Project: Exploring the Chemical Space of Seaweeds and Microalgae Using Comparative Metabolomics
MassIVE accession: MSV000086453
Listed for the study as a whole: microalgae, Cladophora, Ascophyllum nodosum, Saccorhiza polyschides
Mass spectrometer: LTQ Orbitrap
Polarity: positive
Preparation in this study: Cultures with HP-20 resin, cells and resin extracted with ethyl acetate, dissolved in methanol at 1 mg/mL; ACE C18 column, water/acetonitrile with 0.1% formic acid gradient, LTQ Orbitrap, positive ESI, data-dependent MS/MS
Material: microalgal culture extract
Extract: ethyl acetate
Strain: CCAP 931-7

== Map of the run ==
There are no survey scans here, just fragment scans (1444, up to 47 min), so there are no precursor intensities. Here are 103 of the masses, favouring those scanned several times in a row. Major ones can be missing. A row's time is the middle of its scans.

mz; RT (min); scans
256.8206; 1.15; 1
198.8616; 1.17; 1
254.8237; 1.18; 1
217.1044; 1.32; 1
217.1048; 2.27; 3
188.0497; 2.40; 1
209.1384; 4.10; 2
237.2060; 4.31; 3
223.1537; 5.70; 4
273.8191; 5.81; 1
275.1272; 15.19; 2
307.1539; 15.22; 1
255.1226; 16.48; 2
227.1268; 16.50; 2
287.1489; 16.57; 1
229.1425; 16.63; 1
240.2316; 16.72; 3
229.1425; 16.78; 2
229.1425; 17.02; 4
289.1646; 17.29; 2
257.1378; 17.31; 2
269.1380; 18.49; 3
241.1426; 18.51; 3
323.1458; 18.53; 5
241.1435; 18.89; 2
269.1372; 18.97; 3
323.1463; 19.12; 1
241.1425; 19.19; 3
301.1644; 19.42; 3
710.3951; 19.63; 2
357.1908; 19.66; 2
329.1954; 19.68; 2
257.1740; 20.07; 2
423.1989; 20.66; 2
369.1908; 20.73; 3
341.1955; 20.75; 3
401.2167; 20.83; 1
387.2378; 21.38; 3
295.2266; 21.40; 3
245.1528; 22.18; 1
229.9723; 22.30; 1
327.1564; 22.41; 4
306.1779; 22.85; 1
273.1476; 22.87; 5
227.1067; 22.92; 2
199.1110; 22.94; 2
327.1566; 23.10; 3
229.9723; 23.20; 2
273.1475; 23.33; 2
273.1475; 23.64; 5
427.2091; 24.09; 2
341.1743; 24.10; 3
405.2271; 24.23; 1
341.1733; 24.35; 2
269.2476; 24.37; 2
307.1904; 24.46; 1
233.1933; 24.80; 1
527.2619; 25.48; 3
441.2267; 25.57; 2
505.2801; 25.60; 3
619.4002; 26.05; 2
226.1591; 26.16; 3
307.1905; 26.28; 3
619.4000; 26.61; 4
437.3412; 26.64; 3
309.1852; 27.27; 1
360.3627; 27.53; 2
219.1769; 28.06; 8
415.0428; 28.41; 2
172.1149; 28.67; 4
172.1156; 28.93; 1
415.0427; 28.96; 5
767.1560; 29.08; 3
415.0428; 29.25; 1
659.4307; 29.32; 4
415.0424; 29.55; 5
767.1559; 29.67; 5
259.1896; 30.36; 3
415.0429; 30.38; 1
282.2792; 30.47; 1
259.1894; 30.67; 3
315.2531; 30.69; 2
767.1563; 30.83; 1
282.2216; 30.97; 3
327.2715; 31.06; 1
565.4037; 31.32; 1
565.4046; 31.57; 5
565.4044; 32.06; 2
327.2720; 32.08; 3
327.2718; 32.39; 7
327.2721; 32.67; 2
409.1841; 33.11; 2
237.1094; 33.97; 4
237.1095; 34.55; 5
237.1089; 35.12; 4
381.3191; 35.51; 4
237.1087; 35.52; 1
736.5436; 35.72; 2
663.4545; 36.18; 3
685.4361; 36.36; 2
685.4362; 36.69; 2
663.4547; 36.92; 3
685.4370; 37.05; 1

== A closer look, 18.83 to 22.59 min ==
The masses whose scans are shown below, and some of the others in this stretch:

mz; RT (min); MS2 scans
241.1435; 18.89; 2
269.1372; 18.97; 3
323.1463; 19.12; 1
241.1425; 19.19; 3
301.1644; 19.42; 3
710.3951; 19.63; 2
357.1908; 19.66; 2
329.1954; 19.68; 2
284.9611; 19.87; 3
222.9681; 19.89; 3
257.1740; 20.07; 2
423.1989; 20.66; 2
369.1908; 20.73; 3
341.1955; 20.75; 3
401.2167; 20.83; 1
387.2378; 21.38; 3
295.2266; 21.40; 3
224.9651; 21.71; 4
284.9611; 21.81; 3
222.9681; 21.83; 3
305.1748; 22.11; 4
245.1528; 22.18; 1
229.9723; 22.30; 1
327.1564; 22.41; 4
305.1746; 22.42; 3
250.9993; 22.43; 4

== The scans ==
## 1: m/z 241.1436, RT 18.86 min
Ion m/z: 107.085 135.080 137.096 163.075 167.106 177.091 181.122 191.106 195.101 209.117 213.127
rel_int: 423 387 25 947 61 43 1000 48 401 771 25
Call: Likely formula C13H20O4 ([M+H]+, ion C13H21O4+).
Peak assignments: 209.117 C12H17O3+ loss of CH4O; 191.106 C12H15O2+; 181.122 C11H17O2+ loss of C2H4O2; 177.091 C11H13O2+; 167.106 C10H15O2+ loss of C3H6O2; 163.075 C10H11O2+; 135.080 C9H11O+; 107.085 C8H11+

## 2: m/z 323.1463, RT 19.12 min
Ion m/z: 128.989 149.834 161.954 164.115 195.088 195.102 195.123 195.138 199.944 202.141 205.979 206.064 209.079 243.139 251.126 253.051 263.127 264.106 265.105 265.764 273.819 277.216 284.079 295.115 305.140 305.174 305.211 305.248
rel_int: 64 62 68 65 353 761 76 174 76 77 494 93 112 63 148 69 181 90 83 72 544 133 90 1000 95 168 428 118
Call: Likely formula C15H24O6 ([M+Na]+, ion C15H24NaO6+). This ion alone may not settle the call.
Peak assignments: 295.115 C13H20NaO6+ loss of C2H4; 265.105 C12H18NaO5+ loss of C3H6O; 263.127 C15H19O4+; 251.126 C12H20NaO4+ loss of C3H4O2; 209.079 C9H14NaO4+; 195.138 C12H19O2+; 195.123 C8H19O5+

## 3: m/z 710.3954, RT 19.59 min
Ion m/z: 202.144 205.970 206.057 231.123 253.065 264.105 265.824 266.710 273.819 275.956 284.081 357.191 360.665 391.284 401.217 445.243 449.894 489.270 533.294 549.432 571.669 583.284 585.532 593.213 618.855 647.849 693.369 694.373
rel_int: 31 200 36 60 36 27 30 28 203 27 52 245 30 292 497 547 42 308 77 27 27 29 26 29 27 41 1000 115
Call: Precursor loses NH3 to 693.369.

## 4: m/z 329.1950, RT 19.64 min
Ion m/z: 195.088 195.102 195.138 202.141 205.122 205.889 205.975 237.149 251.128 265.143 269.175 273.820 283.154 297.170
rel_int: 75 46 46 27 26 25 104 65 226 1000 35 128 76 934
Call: Likely formula C17H28O6 ([M+H]+, ion C17H29O6+).
Peak assignments: 297.170 C16H25O5+ loss of CH4O; 283.154 C15H23O5+ loss of C2H6O; 265.143 C15H21O4+; 251.128 C14H19O4+; 237.149 C14H21O3+ loss of C3H8O3; 195.138 C12H19O2+

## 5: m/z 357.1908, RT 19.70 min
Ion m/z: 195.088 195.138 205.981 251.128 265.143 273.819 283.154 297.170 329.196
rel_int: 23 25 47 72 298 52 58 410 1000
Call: Formula candidates: C18H29O7+, score 0.79. If right, neutral C18H28O7, [M+H]+. Under C18H29O7+: assigned ions: 329.196 C17H29O6+, 297.170 C16H25O5+, 283.154 C15H23O5+, 265.143 C15H21O4+, 251.128 C14H19O4+. Precursor loses CO to 329.196, C2H4O2 to 297.170.

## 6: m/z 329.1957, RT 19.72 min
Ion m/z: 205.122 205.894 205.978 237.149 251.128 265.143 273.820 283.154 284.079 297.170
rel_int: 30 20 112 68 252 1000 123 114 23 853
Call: Likely formula C17H28O6 ([M+H]+, ion C17H29O6+).
Peak assignments: 297.170 C16H25O5+ loss of CH4O; 283.154 C15H23O5+ loss of C2H6O; 265.143 C15H21O4+; 251.128 C14H19O4+; 237.149 C14H21O3+ loss of C3H8O3

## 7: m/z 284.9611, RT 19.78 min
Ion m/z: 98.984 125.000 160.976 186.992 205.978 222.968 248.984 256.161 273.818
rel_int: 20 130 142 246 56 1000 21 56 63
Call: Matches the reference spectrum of Tris(2-chloroethyl) phosphate. Formula C6H12Cl3O4P, ion [M+H]+, structure O=P(OCCCl)(OCCCl)OCCCl.
Peak assignments: 248.984 C6H12Cl2O4P+ loss of HCl

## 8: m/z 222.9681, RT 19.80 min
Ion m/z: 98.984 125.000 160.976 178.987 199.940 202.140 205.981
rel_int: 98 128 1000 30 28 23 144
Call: Ion formula probably C4H10Cl2O4P+. Likely class: Organic phosphoric acids and derivatives. May be an in-source fragment.

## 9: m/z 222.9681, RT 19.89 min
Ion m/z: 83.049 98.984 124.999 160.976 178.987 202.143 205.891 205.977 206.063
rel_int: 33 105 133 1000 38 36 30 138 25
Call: Composition C4H10Cl2O4P+; not identified further. May be an in-source fragment.

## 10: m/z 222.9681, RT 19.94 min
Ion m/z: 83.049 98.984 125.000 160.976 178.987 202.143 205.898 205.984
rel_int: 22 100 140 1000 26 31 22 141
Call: Composition C4H10Cl2O4P+; not identified further. May be an in-source fragment.

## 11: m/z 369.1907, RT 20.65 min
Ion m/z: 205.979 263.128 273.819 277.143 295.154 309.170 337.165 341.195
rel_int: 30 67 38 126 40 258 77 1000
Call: Ion formula probably C19H29O7+.
Peak assignments: 341.195 C18H29O6+ loss of CO; 337.165 C18H25O6+ loss of CH4O; 309.170 C17H25O5+ loss of C2H4O2; 277.143 C16H21O4+ loss of C3H8O3; 263.128 C15H19O4+

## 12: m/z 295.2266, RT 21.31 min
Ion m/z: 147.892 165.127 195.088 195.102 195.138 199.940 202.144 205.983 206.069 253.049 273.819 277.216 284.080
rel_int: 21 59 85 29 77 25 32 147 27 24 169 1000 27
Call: Likely formula C18H30O3 ([M+H]+, ion C18H31O3+).
Peak assignments: 277.216 C18H29O2+ loss of H2O; 195.138 C12H19O2+; 165.127 C11H17O+

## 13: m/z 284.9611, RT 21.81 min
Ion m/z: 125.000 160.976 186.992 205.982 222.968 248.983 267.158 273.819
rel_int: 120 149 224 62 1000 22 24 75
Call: [M+H]+ of C6H12Cl3O4P; best candidate, uncertain: Tris(2-chloroethyl) phosphate, O=P(OCCCl)(OCCCl)OCCCl.
Possible structures for C6H12Cl3O4P [M+H]+ (probability): 0.59 Tris(2-chloroethyl) phosphate, O=P(OCCCl)(OCCCl)OCCCl; 0.41 not listed

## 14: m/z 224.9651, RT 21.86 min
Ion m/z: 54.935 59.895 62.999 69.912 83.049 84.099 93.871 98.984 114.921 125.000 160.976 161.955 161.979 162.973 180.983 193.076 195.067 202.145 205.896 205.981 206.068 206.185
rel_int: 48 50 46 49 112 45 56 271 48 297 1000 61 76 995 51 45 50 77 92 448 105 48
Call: Reads as inorganic or metal-containing ion.

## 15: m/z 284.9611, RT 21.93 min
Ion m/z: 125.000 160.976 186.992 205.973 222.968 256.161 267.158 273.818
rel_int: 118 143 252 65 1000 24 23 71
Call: [M+H]+ of C6H12Cl3O4P; best candidate, uncertain: Tris(2-chloroethyl) phosphate, O=P(OCCCl)(OCCCl)OCCCl.
Peak assignments: 222.968 C4H10Cl2O4P+ loss of C2H3Cl
Possible structures for C6H12Cl3O4P [M+H]+ (probability): 0.59 Tris(2-chloroethyl) phosphate, O=P(OCCCl)(OCCCl)OCCCl; 0.41 not listed

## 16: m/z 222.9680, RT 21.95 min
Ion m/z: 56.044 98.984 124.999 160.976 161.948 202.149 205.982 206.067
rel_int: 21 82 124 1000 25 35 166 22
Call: Ion formula probably C4H10Cl2O4P+.
Possible structures for C4H9Cl2O4P [M+H]+ (probability): 0.48 Bis(2-chloroethyl) phosphate, O=P(O)(OCCCl)OCCCl; 0.52 not listed

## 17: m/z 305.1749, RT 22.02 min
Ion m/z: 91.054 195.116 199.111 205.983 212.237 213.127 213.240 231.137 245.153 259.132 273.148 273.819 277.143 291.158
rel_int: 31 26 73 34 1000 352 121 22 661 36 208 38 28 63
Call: Composition C18H25O4+; not identified further.
Peak assignments: 291.158 C17H23O4+ loss of CH2; 273.148 C17H21O3+ loss of CH4O; 245.153 C16H21O2+ loss of C2H4O2; 213.127 C15H17O+ loss of C3H8O3; 199.111 C14H15O+

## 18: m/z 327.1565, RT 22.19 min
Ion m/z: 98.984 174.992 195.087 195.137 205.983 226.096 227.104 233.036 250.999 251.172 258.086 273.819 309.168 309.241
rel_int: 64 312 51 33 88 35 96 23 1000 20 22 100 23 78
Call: Composition C18H24NaO4+; not identified further. This ion alone may not settle the call. Some main peaks are unassigned, so the spectrum may be mixed.

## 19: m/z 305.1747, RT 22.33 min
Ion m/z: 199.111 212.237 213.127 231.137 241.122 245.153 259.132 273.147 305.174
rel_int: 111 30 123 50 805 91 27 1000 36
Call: Composition C18H25O4+; not identified further.
Peak assignments: 305.174 precursor; 245.153 C16H21O2+ loss of C2H4O2; 241.122 C16H17O2+; 231.137 C15H19O2+ loss of C3H6O2; 213.127 C15H17O+ loss of C3H8O3; 199.111 C14H15O+

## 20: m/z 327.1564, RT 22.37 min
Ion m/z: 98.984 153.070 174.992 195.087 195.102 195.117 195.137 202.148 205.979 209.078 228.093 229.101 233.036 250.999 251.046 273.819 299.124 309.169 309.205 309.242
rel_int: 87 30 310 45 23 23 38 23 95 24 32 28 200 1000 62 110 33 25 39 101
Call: Composition C18H24NaO4+; not identified further. This ion alone may not settle the call. Some main peaks are unassigned, so the spectrum may be mixed.

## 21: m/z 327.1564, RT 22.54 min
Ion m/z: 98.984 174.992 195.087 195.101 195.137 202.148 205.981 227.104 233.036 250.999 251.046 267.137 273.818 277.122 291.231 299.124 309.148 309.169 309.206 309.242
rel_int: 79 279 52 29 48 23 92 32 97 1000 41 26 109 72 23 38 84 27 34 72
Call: Composition C18H24NaO4+; not identified further. This ion alone may not settle the call. Some main peaks are unassigned, so the spectrum may be mixed.

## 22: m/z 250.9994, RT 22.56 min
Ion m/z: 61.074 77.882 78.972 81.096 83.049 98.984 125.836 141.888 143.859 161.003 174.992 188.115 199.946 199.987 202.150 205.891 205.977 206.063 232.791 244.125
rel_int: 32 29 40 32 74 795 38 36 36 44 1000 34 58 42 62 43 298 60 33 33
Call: Precursor loses CH3NO to 205.977.

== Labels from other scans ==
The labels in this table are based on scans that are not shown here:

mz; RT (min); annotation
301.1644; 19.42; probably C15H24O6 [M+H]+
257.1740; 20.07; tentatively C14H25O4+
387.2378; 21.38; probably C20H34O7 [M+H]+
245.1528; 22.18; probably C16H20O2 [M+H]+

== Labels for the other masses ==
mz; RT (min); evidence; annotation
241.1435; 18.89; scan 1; probably C13H20O4 [M+H]+
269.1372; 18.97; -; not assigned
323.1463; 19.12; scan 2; probably C15H24O6 [M+Na]+
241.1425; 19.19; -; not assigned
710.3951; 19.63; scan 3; not assigned
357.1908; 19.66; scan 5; not assigned
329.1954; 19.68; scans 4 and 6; probably C17H28O6 [M+H]+
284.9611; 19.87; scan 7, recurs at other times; putatively Tris(2-chloroethyl) phosphate, C6H12Cl3O4P [M+H]+, usually a lab contaminant (perhaps background, or a peak's tail)
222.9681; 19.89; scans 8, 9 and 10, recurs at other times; tentatively C4H10Cl2O4P+ (perhaps background, or a peak's tail)
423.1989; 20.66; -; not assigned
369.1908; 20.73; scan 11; tentatively C19H29O7+
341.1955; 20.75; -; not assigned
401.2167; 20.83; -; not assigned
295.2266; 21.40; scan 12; probably C18H30O3 [M+H]+
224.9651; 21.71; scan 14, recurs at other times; probably an inorganic or metal-containing ion (perhaps background, or a peak's tail)
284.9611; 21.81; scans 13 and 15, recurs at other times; tentatively Tris(2-chloroethyl) phosphate, C6H12Cl3O4P [M+H]+, usually a lab contaminant (perhaps background, or a peak's tail)
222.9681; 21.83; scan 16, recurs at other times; tentatively C4H10Cl2O4P+ (perhaps background, or a peak's tail)
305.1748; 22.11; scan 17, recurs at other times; C18H25O4+ (perhaps background, or a peak's tail)
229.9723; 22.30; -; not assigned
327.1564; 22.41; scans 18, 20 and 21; probably C18H24NaO4+ (the spectrum may be mixed)
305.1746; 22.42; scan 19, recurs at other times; C18H25O4+ (perhaps background, or a peak's tail)
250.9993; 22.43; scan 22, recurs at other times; not assigned (perhaps background, or a peak's tail)